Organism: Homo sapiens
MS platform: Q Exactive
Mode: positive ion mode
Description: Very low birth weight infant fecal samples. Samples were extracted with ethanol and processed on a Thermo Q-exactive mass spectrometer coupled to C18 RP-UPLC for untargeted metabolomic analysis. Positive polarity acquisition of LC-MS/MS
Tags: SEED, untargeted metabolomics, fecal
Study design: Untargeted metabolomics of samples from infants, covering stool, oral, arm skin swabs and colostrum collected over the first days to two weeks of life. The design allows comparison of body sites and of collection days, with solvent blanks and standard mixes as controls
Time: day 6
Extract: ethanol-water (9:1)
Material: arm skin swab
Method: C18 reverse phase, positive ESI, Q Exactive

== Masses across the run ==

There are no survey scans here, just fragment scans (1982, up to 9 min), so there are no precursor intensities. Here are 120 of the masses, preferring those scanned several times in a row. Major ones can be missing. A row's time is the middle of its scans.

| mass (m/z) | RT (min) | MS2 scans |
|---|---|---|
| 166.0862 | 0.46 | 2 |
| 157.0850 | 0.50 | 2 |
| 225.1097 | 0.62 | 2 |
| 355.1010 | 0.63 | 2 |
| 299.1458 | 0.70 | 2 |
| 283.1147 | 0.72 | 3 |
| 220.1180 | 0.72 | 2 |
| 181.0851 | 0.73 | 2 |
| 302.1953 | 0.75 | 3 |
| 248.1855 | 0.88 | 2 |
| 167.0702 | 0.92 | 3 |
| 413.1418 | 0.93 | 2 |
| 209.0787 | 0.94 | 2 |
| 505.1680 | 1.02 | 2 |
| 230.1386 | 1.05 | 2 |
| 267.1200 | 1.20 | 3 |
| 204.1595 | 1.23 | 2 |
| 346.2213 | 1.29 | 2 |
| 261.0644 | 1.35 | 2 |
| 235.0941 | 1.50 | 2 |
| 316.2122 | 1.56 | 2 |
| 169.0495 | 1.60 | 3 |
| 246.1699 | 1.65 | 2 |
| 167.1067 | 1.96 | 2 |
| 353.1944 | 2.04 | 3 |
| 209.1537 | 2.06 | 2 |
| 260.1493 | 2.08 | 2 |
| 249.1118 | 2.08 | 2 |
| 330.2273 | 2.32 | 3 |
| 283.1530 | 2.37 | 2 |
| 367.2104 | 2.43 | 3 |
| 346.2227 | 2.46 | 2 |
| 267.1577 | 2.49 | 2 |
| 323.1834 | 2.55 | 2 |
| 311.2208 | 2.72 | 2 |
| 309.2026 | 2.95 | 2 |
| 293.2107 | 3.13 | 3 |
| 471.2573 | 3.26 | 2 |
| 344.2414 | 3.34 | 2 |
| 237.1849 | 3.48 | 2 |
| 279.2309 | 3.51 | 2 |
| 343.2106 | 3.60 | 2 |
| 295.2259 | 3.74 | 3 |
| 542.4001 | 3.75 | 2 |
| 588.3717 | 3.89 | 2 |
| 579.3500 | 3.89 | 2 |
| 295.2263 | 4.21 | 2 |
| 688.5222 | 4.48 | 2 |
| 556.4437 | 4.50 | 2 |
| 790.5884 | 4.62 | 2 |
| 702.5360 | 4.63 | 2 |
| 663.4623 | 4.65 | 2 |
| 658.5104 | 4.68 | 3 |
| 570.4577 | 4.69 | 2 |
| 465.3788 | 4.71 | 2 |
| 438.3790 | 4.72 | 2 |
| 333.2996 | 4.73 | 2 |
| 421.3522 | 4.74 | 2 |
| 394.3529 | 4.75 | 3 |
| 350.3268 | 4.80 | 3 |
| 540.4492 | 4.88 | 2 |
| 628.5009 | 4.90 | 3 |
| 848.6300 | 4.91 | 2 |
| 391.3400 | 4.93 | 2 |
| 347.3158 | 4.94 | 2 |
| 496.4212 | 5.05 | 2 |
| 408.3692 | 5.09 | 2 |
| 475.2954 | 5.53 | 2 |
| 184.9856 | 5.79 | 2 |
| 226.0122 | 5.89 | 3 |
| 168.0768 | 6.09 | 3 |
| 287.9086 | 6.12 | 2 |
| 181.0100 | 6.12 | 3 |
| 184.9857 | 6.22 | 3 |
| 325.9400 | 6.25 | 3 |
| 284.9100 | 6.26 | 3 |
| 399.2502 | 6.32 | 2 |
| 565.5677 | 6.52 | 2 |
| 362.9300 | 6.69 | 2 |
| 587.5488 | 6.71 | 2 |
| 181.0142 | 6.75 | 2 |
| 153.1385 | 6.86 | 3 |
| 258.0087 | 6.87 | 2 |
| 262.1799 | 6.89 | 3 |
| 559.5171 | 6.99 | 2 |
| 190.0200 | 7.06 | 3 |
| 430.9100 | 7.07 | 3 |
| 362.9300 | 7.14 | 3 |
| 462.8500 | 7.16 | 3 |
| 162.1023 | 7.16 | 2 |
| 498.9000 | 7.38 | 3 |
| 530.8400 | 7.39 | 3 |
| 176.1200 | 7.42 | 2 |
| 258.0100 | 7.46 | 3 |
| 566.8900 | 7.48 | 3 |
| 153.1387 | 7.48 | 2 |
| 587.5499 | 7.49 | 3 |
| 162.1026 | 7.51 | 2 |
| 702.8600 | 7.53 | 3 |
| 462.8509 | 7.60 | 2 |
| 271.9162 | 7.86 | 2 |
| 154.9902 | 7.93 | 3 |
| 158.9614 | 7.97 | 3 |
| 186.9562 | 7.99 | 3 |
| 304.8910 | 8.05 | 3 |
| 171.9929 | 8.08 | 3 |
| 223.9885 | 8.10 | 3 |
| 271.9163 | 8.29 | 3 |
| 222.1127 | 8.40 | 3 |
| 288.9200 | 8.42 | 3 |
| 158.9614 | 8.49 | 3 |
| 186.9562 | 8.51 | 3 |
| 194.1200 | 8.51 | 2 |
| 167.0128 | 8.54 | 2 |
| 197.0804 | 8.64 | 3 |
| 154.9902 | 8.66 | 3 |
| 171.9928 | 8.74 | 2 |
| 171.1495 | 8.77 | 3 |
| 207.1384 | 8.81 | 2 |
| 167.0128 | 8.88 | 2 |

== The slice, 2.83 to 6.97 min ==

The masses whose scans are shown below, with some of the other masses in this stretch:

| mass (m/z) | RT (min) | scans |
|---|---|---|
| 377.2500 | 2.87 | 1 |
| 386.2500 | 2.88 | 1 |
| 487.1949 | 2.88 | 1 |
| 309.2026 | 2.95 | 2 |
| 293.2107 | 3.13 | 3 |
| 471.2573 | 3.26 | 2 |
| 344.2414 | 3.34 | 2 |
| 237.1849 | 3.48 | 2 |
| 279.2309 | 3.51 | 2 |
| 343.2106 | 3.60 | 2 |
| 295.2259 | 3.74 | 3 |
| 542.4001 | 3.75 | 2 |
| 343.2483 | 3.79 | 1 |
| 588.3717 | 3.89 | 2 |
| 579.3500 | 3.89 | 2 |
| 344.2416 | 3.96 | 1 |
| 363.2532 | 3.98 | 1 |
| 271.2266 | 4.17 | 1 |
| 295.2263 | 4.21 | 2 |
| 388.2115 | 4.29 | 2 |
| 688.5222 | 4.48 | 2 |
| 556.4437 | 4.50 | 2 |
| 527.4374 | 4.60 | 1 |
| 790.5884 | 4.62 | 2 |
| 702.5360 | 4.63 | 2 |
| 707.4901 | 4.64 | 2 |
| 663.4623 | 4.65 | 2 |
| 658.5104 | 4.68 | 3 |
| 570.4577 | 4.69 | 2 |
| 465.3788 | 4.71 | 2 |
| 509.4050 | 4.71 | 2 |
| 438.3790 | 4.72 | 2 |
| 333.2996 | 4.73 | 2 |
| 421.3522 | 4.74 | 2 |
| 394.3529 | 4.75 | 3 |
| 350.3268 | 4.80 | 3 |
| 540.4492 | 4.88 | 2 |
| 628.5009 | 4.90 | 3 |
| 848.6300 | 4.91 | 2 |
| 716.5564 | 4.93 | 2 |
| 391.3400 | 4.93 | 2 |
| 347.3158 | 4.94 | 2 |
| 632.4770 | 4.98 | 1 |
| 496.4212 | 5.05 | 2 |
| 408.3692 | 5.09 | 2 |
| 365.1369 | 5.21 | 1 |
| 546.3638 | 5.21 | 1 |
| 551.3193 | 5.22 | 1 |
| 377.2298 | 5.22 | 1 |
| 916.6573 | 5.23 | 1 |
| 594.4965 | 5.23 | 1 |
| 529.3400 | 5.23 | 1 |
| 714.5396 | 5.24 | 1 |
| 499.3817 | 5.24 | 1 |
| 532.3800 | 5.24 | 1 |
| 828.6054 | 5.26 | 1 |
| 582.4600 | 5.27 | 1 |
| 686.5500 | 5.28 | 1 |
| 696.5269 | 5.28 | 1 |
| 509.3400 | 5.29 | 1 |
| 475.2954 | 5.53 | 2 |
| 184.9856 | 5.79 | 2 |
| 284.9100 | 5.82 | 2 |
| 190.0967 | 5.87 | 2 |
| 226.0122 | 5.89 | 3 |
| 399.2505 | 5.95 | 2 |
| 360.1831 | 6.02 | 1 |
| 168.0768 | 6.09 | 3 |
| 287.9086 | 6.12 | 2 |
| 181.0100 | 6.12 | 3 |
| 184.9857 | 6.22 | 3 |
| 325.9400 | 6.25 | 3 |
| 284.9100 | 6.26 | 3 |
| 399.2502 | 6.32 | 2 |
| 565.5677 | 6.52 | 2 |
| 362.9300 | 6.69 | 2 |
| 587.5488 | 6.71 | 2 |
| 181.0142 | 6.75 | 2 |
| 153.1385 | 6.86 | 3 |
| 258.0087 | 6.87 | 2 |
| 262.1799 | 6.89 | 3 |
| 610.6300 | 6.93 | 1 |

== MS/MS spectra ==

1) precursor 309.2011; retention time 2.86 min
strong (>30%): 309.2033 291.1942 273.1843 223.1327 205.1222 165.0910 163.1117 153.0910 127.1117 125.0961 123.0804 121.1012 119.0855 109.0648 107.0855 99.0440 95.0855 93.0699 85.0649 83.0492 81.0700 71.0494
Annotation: By mass alone: 163.1117 C11H15O+, 127.1117 C8H15O+, 125.0961 C8H13O+, 123.0804 C8H11O+, 121.1012 C9H13+, 119.0855 C9H11+, 109.0648 C7H9O+, 107.0855 C8H11+, 99.0440 C5H7O2+, 95.0855 C7H11+, 93.0699 C7H9+, 85.0649 C5H9O+, 83.0492 C5H7O+, 81.0700 C6H9+, 71.0494 C4H7O+. No formula scored well. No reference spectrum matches.

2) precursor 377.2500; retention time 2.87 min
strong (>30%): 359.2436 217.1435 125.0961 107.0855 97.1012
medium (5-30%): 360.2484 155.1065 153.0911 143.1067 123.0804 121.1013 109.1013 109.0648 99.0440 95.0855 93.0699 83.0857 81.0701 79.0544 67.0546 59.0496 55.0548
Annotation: By mass alone: 143.1067 C8H15O2+, 125.0961 C8H13O+, 123.0804 C8H11O+, 121.1013 C9H13+, 109.1013 C8H13+, 109.0648 C7H9O+, 107.0855 C8H11+, 99.0440 C5H7O2+, 97.1012 C7H13+, 95.0855 C7H11+, 93.0699 C7H9+, 83.0857 C6H11+, 81.0701 C6H9+, 79.0544 C6H7+, 67.0546 C5H7+, 59.0496 C3H7O+, 55.0548 C4H7+. No formula scored well. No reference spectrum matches.

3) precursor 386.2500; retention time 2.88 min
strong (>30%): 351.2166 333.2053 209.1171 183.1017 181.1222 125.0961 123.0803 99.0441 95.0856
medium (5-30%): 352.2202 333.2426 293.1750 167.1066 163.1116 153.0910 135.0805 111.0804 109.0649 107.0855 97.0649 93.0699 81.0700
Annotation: By mass alone: 135.0805 C9H11O+, 125.0961 C8H13O+, 111.0804 C7H11O+, 109.0649 C7H9O+, 107.0855 C8H11+, 99.0441 C5H7O2+, 97.0649 C6H9O+, 95.0856 C7H11+, 93.0699 C7H9+, 81.0700 C6H9+. No formula scored well. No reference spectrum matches.

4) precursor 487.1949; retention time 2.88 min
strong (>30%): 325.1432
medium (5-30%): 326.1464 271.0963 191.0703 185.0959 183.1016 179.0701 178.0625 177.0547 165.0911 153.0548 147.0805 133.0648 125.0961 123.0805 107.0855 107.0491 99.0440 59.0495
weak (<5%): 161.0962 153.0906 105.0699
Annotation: Mass differences fit C6H10O5 to 325.1432. Formula candidates: C26H31O9+ 0.71. Under C26H31O9+: fragments: 325.1432 C20H21O4+, 271.0963 C16H15O4+, 191.0703 C11H11O3+, 185.0959 C13H13O+, 183.1016 C10H15O3+, 179.0701 C10H11O3+, 177.0547 C10H9O3+, 165.0911 C10H13O2+, 161.0962 C11H13O+, 153.0906 C9H13O2+, 153.0548 C8H9O3+, 147.0805 C10H11O+, 133.0648 C9H9O+, 125.0961 C8H13O+, 123.0805 C8H11O+, 107.0855 C8H11+, 107.0491 C7H7O+, 105.0699 C8H9+, 99.0440 C5H7O2+, 59.0495 C3H7O+. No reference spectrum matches.

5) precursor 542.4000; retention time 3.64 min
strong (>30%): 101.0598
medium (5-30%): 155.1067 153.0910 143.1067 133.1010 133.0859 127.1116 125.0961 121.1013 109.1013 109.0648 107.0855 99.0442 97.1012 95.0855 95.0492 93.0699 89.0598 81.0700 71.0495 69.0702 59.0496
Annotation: By mass alone: 155.1067 C9H15O2+, 143.1067 C8H15O2+, 133.1010 C10H13+, 133.0859 C6H13O3+, 125.0961 C8H13O+, 121.1013 C9H13+, 109.1013 C8H13+, 109.0648 C7H9O+, 107.0855 C8H11+, 101.0598 C5H9O2+, 99.0442 C5H7O2+, 97.1012 C7H13+, 95.0855 C7H11+, 95.0492 C6H7O+, 93.0699 C7H9+, 89.0598 C4H9O2+, 81.0700 C6H9+, 71.0495 C4H7O+, 69.0702 C5H9+, 59.0496 C3H7O+. Often a marker: 89.0598 (polyethylene glycol unit); isomers are possible. No formula scored well. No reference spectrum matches.

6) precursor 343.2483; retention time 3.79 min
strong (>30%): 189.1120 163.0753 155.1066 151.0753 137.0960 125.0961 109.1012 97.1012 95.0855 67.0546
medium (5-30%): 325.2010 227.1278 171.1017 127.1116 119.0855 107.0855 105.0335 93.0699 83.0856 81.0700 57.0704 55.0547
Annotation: The ion is C19H35O5+. Confidence 1.00.
Peak assignments:
  m/z 55.0547 C4H7+
  m/z 57.0704 C4H9+
  m/z 67.0546 C5H7+
  m/z 81.0700 C6H9+
  m/z 83.0856 C6H11+
  m/z 93.0699 C7H9+
  m/z 95.0855 C7H11+
  m/z 97.1012 C7H13+
  m/z 105.0335 C7H5O+
  m/z 107.0855 C8H11+
  m/z 109.1012 C8H13+
  m/z 119.0855 C9H11+
  m/z 125.0961 C8H13O+
  m/z 127.1116 C8H15O+
  m/z 137.0960 C9H13O+
  m/z 151.0753 C9H11O2+
  m/z 155.1066 C9H15O2+
  m/z 163.0753 C10H11O2+
  m/z 171.1017 C9H15O3+
  m/z 189.1120 C9H17O4+
  m/z 227.1278 C12H19O4+

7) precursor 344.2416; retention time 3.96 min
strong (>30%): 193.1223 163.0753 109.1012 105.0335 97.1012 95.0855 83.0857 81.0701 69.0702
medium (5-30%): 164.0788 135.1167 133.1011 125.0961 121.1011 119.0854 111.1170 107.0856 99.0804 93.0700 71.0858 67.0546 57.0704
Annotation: The ion is C18H34NO5+. This ion alone may not settle the call. Confidence 0.95.
Peak assignments:
  m/z 57.0704 C4H9+
  m/z 67.0546 C5H7+
  m/z 69.0702 C5H9+
  m/z 71.0858 C5H11+
  m/z 81.0701 C6H9+
  m/z 83.0857 C6H11+
  m/z 93.0700 C7H9+
  m/z 95.0855 C7H11+
  m/z 97.1012 C7H13+
  m/z 99.0804 C6H11O+
  m/z 105.0335 C7H5O+
  m/z 107.0856 C8H11+
  m/z 109.1012 C8H13+
  m/z 111.1170 C8H15+
  m/z 119.0854 C9H11+
  m/z 121.1011 C9H13+
  m/z 125.0961 C8H13O+
  m/z 133.1011 C10H13+
  m/z 135.1167 C10H15+
  m/z 163.0753 C10H11O2+

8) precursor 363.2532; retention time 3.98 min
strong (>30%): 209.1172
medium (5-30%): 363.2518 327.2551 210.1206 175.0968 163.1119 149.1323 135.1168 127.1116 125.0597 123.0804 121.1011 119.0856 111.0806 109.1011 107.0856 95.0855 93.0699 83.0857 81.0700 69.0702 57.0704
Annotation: The ion is C22H35O4+. Confidence 1.00.
Peak assignments:
  m/z 57.0704 C4H9+
  m/z 69.0702 C5H9+
  m/z 81.0700 C6H9+
  m/z 83.0857 C6H11+
  m/z 93.0699 C7H9+
  m/z 95.0855 C7H11+
  m/z 107.0856 C8H11+
  m/z 109.1011 C8H13+
  m/z 111.0806 C7H11O+
  m/z 119.0856 C9H11+
  m/z 121.1011 C9H13+
  m/z 123.0804 C8H11O+
  m/z 125.0597 C7H9O2+
  m/z 127.1116 C8H15O+
  m/z 135.1168 C10H15+
  m/z 149.1323 C11H17+
  m/z 163.1119 C11H15O+
  m/z 175.0968 C8H15O4+
  m/z 209.1172 C12H17O3+
  m/z 363.2518 C22H35O4+ precursor

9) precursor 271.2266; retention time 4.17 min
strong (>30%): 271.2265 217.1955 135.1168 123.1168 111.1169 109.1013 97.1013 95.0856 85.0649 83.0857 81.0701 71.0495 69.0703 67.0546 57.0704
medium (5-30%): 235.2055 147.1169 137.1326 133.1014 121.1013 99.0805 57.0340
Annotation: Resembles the [M+H]+ spectrum of FA 16:1 (m/z 255.2319); the precursor differs by +O. Likely C16H30O3, observed as [M+H]+. Likely change: an extra oxygen (hydroxylated or oxidized form). The scaffold is a hypothesis.
Peak assignments:
  m/z 57.0340 C3H5O+
  m/z 57.0704 C4H9+
  m/z 67.0546 C5H7+
  m/z 69.0703 C5H9+
  m/z 71.0495 C4H7O+
  m/z 81.0701 C6H9+
  m/z 83.0857 C6H11+
  m/z 85.0649 C5H9O+
  m/z 95.0856 C7H11+
  m/z 97.1013 C7H13+
  m/z 99.0805 C6H11O+
  m/z 109.1013 C8H13+
  m/z 111.1169 C8H15+
  m/z 121.1013 C9H13+
  m/z 123.1168 C9H15+
  m/z 135.1168 C10H15+
  m/z 137.1326 C10H17+
  m/z 235.2055 C16H27O+
  m/z 271.2265 C16H31O3+ precursor

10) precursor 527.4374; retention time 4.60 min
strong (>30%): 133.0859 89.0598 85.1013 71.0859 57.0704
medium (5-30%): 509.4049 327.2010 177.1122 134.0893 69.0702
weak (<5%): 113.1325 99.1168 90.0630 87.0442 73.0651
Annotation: By mass alone: 133.0859 C6H13O3+, 89.0598 C4H9O2+, 85.1013 C6H13+, 71.0859 C5H11+, 69.0702 C5H9+, 57.0704 C4H9+. Often a marker: 133.0859 (polyethylene glycol unit), 89.0598 (polyethylene glycol unit); isomers are possible. No formula scored well. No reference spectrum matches.

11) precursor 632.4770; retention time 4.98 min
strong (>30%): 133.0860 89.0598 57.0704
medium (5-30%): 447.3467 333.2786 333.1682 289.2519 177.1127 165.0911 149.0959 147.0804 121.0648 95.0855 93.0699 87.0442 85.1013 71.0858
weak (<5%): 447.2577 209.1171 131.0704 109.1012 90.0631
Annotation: Ion C34H66NO9+, likely [M+NH4]+ of C34H62O9; structure open. Confidence 0.98.
Peak assignments:
  m/z 57.0704 C4H9+
  m/z 71.0858 C5H11+
  m/z 85.1013 C6H13+
  m/z 87.0442 C4H7O2+
  m/z 93.0699 C7H9+
  m/z 95.0855 C7H11+
  m/z 109.1012 C8H13+
  m/z 121.0648 C8H9O+
  m/z 131.0704 C6H11O3+
  m/z 147.0804 C10H11O+
  m/z 149.0959 C10H13O+
  m/z 165.0911 C10H13O2+
  m/z 209.1171 C12H17O3+
  m/z 289.2519 C20H33O+
  m/z 333.1682 C19H25O5+
  m/z 333.2786 C22H37O2+
  m/z 447.2577 C22H39O9+

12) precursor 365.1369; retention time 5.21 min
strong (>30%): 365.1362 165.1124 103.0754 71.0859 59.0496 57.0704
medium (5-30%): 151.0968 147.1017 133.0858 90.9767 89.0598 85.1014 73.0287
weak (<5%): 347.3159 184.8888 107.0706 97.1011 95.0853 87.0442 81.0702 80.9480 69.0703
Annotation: By mass alone: 147.1017 C7H15O3+, 107.0706 C4H11O3+, 103.0754 C5H11O2+, 97.1011 C7H13+, 95.0853 C7H11+, 89.0598 C4H9O2+, 87.0442 C4H7O2+, 85.1014 C6H13+, 81.0702 C6H9+, 73.0287 C3H5O2+, 71.0859 C5H11+, 59.0496 C3H7O+, 57.0704 C4H9+. Often a marker: 89.0598 (polyethylene glycol unit); isomers are possible. Formula candidates: C22H21O5+ 0.26. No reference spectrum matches.

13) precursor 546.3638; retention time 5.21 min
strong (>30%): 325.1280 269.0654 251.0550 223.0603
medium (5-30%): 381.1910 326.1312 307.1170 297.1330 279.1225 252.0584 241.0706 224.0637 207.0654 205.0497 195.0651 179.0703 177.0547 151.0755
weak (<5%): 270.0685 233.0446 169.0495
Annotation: Ion C28H52NO9+, likely [M+NH4]+ of C28H48O9; structure open. Confidence 0.88.
Peak assignments:
  m/z 151.0755 C9H11O2+
  m/z 169.0495 C8H9O4+
  m/z 177.0547 C10H9O3+
  m/z 179.0703 C10H11O3+
  m/z 195.0651 C10H11O4+
  m/z 205.0497 C11H9O4+
  m/z 207.0654 C11H11O4+
  m/z 223.0603 C11H11O5+
  m/z 233.0446 C12H9O5+
  m/z 241.0706 C11H13O6+
  m/z 251.0550 C12H11O6+
  m/z 269.0654 C12H13O7+
  m/z 279.1225 C15H19O5+
  m/z 297.1330 C15H21O6+

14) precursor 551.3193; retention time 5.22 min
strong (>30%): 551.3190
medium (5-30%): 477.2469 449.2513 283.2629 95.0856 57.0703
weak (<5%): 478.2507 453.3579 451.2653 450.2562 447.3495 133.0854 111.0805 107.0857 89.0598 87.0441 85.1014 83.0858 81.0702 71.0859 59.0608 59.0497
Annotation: Elutes with scan 13, and together they fit one molecule, C28H48O9, as [M+NH4]+ there and [M+Na]+ here. So this ion is probably C28H48NaO9+.
Peak assignments:
  m/z 57.0703 C4H9+
  m/z 59.0497 C3H7O+
  m/z 71.0859 C5H11+
  m/z 81.0702 C6H9+
  m/z 83.0858 C6H11+
  m/z 85.1014 C6H13+
  m/z 87.0441 C4H7O2+
  m/z 89.0598 C4H9O2+
  m/z 95.0856 C7H11+
  m/z 107.0857 C8H11+
  m/z 111.0805 C7H11O+
  m/z 133.0854 C6H13O3+
  m/z 283.2629 C18H35O2+
  m/z 451.2653 C23H40NaO7+
  m/z 477.2469 C24H38NaO8+
  m/z 551.3190 C28H48NaO9+ precursor

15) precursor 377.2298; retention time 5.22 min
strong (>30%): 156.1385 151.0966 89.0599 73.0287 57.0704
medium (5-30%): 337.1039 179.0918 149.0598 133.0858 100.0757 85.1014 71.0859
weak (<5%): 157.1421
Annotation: Best ion formula, uncertain: C22H33O5+. May be an in-source fragment. Confidence 0.88.
Peak assignments:
  m/z 57.0704 C4H9+
  m/z 71.0859 C5H11+
  m/z 73.0287 C3H5O2+
  m/z 85.1014 C6H13+
  m/z 149.0598 C9H9O2+
  m/z 151.0966 C6H15O4+
  m/z 179.0918 C7H15O5+

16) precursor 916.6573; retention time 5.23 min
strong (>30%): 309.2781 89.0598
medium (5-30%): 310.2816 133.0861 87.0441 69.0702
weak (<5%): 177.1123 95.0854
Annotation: Likely CCCCCCCCC=CCCCCCCCC(=O)OCCOCCOCCOCCOCCOCCOCCOCCOCCOCCOCCOCCOCCOCCO or a close isomer (C46H90O16, [M+NH4]+). Confidence 0.73.
Peak assignments:
  m/z 69.0702 C5H9+
  m/z 87.0441 C4H7O2+
  m/z 89.0598 C4H9O2+
  m/z 95.0854 C7H11+
  m/z 133.0861 C6H13O3+
  m/z 177.1123 C8H17O4+
  m/z 309.2781 C20H37O2+

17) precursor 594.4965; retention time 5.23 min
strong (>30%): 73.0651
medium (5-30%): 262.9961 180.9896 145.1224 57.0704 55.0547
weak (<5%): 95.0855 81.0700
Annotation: Best ion formula, uncertain: C32H68NO8+. Confidence 0.52.
Peak assignments:
  m/z 55.0547 C4H7+
  m/z 57.0704 C4H9+
  m/z 73.0651 C4H9O+
  m/z 81.0700 C6H9+
  m/z 95.0855 C7H11+
  m/z 145.1224 C8H17O2+
Candidates for C32H64O8 [M+NH4]+, with the chance of each:
  1,6,11,16,21,26,31,36-octaoxacyclotetracontane, C1CCOCCCCOCCCCOCCCCOCCCCOCCCCOCCCCOCCCCOC1 (0.32)
  something else (0.68)

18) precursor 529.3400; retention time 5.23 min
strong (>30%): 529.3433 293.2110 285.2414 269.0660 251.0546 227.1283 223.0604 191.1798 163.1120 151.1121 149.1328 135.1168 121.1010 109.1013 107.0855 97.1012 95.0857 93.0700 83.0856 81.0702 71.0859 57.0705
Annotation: By mass alone: 163.1120 C11H15O+, 151.1121 C10H15O+, 149.1328 C11H17+, 135.1168 C10H15+, 121.1010 C9H13+, 109.1013 C8H13+, 107.0855 C8H11+, 97.1012 C7H13+, 95.0857 C7H11+, 93.0700 C7H9+, 83.0856 C6H11+, 81.0702 C6H9+, 71.0859 C5H11+, 57.0705 C4H9+. No formula scored well. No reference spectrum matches.

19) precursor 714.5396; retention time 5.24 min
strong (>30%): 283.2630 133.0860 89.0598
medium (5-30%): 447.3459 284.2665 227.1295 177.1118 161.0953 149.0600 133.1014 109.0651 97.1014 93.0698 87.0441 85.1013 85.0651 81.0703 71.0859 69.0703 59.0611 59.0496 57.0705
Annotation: [M+NH4]+ of C36H72O12; a weak lead is CCCCCCCCCCCCCCCC(=O)OCCOCCOCCOCCOCCOCCOCCOCCOCCOCCO or something close to it. Confidence 0.60. Class: Fatty Acyls.
Peak assignments:
  m/z 57.0705 C4H9+
  m/z 59.0496 C3H7O+
  m/z 69.0703 C5H9+
  m/z 71.0859 C5H11+
  m/z 81.0703 C6H9+
  m/z 85.0651 C5H9O+
  m/z 85.1013 C6H13+
  m/z 87.0441 C4H7O2+
  m/z 89.0598 C4H9O2+
  m/z 93.0698 C7H9+
  m/z 97.1014 C7H13+
  m/z 109.0651 C7H9O+
  m/z 133.0860 C6H13O3+
  m/z 133.1014 C10H13+
  m/z 149.0600 C9H9O2+
  m/z 161.0953 C11H13O+
  m/z 177.1118 C8H17O4+
  m/z 283.2630 C18H35O2+

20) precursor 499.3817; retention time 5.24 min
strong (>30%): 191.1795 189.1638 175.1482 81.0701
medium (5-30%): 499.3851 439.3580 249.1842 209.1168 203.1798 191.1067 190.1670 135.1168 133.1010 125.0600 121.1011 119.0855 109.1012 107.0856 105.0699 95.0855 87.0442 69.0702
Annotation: By mass alone: 135.1168 C10H15+, 133.1010 C10H13+, 125.0600 C7H9O2+, 121.1011 C9H13+, 119.0855 C9H11+, 109.1012 C8H13+, 107.0856 C8H11+, 105.0699 C8H9+, 95.0855 C7H11+, 87.0442 C4H7O2+, 81.0701 C6H9+, 69.0702 C5H9+. No formula scored well. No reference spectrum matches.

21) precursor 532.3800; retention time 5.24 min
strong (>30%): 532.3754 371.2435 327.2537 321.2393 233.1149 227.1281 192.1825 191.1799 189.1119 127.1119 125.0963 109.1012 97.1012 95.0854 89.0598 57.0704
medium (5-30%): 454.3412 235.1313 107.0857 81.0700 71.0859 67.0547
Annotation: Best ion formula, uncertain: C32H52NO5+. The selected precursor is its M+2 isotope peak. Confidence 0.55.

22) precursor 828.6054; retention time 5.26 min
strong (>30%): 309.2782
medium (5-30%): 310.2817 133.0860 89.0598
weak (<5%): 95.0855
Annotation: [M+NH4]+ of C42H82O14; a weak lead is CCCCCCCCC=CCCCCCCCC(=O)OCCOCCOCCOCCOCCOCCOCCOCCOCCOCCOCCOCCO or something close to it. Confidence 0.69.
Peak assignments:
  m/z 89.0598 C4H9O2+
  m/z 95.0855 C7H11+
  m/z 133.0860 C6H13O3+
  m/z 309.2782 C20H37O2+

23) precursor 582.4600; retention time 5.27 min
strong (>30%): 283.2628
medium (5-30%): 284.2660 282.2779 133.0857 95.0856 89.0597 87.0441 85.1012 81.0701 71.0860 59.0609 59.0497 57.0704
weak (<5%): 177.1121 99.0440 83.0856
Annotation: Likely CCCCCCCCCCCCCCCC(=O)OCCOCCOCCOCCOCCOCCOCCO or a close isomer (C30H60O9, [M+NH4]+). Confidence 0.70.
Peak assignments:
  m/z 57.0704 C4H9+
  m/z 59.0497 C3H7O+
  m/z 71.0860 C5H11+
  m/z 81.0701 C6H9+
  m/z 83.0856 C6H11+
  m/z 85.1012 C6H13+
  m/z 87.0441 C4H7O2+
  m/z 89.0597 C4H9O2+
  m/z 95.0856 C7H11+
  m/z 99.0440 C5H7O2+
  m/z 133.0857 C6H13O3+
  m/z 177.1121 C8H17O4+
  m/z 282.2779 C18H36NO+
  m/z 283.2628 C18H35O2+

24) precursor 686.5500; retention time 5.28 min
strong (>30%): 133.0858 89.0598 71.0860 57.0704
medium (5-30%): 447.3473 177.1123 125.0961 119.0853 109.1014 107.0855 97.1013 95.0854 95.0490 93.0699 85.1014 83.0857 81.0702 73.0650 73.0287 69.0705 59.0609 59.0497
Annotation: By mass alone: 133.0858 C6H13O3+, 125.0961 C8H13O+, 119.0853 C9H11+, 109.1014 C8H13+, 107.0855 C8H11+, 97.1013 C7H13+, 95.0854 C7H11+, 93.0699 C7H9+, 89.0598 C4H9O2+, 85.1014 C6H13+, 83.0857 C6H11+, 81.0702 C6H9+, 73.0650 C4H9O+, 73.0287 C3H5O2+, 71.0860 C5H11+, 69.0705 C5H9+, 59.0609 C2H7N2+, 59.0497 C3H7O+, 57.0704 C4H9+. Often a marker: 133.0858 (polyethylene glycol unit), 89.0598 (polyethylene glycol unit); isomers are possible. No formula scored well. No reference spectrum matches.

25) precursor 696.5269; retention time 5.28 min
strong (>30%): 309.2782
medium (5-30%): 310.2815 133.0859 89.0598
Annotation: [M+NH4]+ of C36H70O11; a weak lead is CCCCCCCCC=CCCCCCCCC(=O)OCCOCCOCCOCCOCCOCCOCCOCCOCCO or something close to it. Confidence 0.65. Class: Fatty Acyls.
Peak assignments:
  m/z 89.0598 C4H9O2+
  m/z 133.0859 C6H13O3+
  m/z 309.2782 C20H37O2+

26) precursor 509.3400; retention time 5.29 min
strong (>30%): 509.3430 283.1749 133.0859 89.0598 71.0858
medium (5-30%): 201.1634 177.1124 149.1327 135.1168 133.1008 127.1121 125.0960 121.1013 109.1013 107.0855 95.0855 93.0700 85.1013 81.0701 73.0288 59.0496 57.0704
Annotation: By mass alone: 149.1327 C11H17+, 135.1168 C10H15+, 133.1008 C10H13+, 133.0859 C6H13O3+, 127.1121 C8H15O+, 121.1013 C9H13+, 109.1013 C8H13+, 107.0855 C8H11+, 95.0855 C7H11+, 93.0700 C7H9+, 89.0598 C4H9O2+, 85.1013 C6H13+, 81.0701 C6H9+, 73.0288 C3H5O2+, 71.0858 C5H11+, 59.0496 C3H7O+, 57.0704 C4H9+. Often a marker: 133.0859 (polyethylene glycol unit), 89.0598 (polyethylene glycol unit); isomers are possible. No formula scored well. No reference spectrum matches.

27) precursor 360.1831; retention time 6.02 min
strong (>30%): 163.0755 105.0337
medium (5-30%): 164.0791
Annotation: Formula candidates: C17H30NO5S+ 0.16. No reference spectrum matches.

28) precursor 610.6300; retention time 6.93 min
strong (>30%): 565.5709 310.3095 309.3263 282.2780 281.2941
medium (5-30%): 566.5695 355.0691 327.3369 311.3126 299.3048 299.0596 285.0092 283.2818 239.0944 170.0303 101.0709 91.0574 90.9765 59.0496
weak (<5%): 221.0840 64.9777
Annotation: Mass differences fit C2H7N to 565.5709. By mass alone: 101.0709 C4H9N2O+, 59.0496 C3H7O+. No formula scored well. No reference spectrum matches.

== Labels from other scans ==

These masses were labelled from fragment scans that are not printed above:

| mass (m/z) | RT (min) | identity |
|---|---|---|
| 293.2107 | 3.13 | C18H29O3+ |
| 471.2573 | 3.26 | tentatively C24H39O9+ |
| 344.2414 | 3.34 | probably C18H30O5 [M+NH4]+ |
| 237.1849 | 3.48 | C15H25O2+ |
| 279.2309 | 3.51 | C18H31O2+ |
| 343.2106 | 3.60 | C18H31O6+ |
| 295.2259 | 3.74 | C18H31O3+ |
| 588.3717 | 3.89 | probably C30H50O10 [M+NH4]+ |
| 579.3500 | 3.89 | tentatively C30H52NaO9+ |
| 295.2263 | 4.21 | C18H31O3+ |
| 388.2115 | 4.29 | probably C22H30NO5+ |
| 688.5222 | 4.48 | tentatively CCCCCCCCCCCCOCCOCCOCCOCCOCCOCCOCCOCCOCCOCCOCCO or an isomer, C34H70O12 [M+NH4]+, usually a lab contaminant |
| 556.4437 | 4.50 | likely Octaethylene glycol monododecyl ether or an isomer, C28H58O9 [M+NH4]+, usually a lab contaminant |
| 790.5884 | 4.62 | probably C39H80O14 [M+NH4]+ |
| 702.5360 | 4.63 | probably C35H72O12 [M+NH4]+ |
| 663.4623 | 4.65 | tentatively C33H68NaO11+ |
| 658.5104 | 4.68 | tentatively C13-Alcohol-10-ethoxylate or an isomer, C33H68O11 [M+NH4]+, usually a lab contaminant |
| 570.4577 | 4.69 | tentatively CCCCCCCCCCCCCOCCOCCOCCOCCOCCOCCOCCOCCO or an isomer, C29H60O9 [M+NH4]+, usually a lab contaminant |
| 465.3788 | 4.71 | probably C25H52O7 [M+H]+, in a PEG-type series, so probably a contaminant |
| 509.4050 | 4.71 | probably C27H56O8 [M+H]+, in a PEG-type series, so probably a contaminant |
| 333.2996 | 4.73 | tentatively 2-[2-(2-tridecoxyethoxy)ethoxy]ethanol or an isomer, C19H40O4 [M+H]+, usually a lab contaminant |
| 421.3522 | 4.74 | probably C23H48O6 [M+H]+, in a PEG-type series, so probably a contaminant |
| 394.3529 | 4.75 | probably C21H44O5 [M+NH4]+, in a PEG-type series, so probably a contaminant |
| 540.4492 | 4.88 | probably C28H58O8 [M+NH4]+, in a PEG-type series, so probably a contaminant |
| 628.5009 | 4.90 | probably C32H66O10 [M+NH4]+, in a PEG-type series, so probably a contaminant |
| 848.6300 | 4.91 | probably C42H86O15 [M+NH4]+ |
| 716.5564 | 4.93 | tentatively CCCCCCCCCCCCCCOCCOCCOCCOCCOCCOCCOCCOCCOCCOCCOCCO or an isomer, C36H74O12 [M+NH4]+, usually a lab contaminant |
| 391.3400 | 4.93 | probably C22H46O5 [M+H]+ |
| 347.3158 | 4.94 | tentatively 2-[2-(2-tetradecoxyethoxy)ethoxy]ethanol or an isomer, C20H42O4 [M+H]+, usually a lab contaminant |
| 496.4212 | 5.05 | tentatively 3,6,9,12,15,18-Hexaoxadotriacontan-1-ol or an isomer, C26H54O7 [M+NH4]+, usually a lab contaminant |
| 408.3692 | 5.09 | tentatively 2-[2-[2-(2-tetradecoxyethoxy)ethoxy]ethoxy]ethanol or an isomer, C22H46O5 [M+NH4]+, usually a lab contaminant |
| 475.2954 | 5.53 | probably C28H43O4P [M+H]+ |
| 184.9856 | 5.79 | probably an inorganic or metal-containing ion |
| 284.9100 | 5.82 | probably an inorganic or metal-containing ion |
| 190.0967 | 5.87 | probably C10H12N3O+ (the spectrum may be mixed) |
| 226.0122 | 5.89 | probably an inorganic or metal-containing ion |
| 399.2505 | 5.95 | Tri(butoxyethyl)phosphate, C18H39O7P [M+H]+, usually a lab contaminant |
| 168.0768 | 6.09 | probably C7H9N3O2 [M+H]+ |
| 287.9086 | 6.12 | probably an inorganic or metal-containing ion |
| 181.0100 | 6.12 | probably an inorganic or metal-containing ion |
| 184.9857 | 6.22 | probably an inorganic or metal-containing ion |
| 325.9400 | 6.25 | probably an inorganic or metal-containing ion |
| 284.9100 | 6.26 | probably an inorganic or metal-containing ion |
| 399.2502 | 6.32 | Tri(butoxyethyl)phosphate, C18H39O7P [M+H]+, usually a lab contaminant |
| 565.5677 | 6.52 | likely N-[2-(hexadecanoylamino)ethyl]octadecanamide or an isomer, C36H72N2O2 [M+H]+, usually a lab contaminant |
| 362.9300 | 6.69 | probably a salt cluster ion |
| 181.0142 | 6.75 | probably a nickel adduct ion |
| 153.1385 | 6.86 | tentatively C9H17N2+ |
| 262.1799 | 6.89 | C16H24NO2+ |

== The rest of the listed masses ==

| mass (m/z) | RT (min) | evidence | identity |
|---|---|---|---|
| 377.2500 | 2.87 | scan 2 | not assigned |
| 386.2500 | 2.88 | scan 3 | not assigned |
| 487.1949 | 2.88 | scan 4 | not assigned |
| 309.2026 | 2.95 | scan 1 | not assigned |
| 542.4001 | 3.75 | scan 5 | not assigned |
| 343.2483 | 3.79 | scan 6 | C19H35O5+ |
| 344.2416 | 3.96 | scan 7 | probably C18H34NO5+ |
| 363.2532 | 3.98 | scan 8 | C22H35O4+ |
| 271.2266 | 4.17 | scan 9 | probably C16H30O3 [M+H]+ |
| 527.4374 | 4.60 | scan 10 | not assigned |
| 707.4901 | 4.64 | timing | probably [M+Na]+ of the molecule that gives 702.5360 (C35H72O12) |
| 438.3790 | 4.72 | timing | probably [M+NH4]+ of the molecule that gives 421.3522 (C23H48O6), in a PEG-type series, so probably a contaminant |
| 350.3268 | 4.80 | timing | probably [M+NH4]+ of the molecule that gives 333.2996 (tentatively 2-[2-(2-tridecoxyethoxy)ethoxy]ethanol or an isomer), usually a lab contaminant |
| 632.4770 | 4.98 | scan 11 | probably C34H62O9 [M+NH4]+, in a PEG-type series, so probably a contaminant |
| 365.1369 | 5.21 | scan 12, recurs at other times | not assigned (perhaps background, or a peak's tail) |
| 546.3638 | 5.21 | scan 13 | probably C28H48O9 [M+NH4]+ |
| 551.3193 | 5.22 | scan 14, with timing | probably [M+Na]+ of the molecule that gives 546.3638 (C28H48O9) |
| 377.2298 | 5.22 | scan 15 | tentatively C22H33O5+ |
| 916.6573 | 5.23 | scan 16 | likely CCCCCCCCC=CCCCCCCCC(=O)OCCOCCOCCOCCOCCOCCOCCOCCOCCOCCOCCOCCOCCOCCO or an isomer, C46H90O16 [M+NH4]+, usually a lab contaminant |
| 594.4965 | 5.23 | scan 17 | tentatively C32H68NO8+ |
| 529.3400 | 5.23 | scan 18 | not assigned |
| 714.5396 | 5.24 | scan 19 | tentatively CCCCCCCCCCCCCCCC(=O)OCCOCCOCCOCCOCCOCCOCCOCCOCCOCCO or an isomer, C36H72O12 [M+NH4]+, usually a lab contaminant |
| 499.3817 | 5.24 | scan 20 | not assigned |
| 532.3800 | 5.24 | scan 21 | perhaps an isotope peak of C32H52NO5+ |
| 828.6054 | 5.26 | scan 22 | tentatively CCCCCCCCC=CCCCCCCCC(=O)OCCOCCOCCOCCOCCOCCOCCOCCOCCOCCOCCOCCO or an isomer, C42H82O14 [M+NH4]+, usually a lab contaminant |
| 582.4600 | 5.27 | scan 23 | likely CCCCCCCCCCCCCCCC(=O)OCCOCCOCCOCCOCCOCCOCCO or an isomer, C30H60O9 [M+NH4]+, usually a lab contaminant |
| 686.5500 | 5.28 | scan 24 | not assigned |
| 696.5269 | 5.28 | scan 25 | tentatively CCCCCCCCC=CCCCCCCCC(=O)OCCOCCOCCOCCOCCOCCOCCOCCOCCO or an isomer, C36H70O11 [M+NH4]+, usually a lab contaminant |
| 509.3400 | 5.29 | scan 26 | not assigned |
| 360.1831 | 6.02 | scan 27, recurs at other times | not assigned (perhaps background, or a peak's tail) |
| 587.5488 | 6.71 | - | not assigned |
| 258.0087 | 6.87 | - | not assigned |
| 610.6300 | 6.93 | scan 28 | not assigned |

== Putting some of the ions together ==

- At 4.63 min, 2 masses probably come from one molecule, C35H72O12: 702.5360 [M+NH4]+ and 707.4901 [M+Na]+.
- At 4.73 min, 2 masses probably come from one molecule, tentatively 2-[2-(2-tridecoxyethoxy)ethoxy]ethanol or an isomer (C19H40O4), usually a lab contaminant: 333.2996 [M+H]+ and 350.3268 [M+NH4]+.
- At 4.74 min, 2 masses probably come from one molecule, C23H48O6, in a PEG-type series, so probably a contaminant: 421.3522 [M+H]+ and 438.3790 [M+NH4]+.
- At 5.21 min, 2 masses probably come from one molecule, C28H48O9: 546.3638 [M+NH4]+ and 551.3193 [M+Na]+.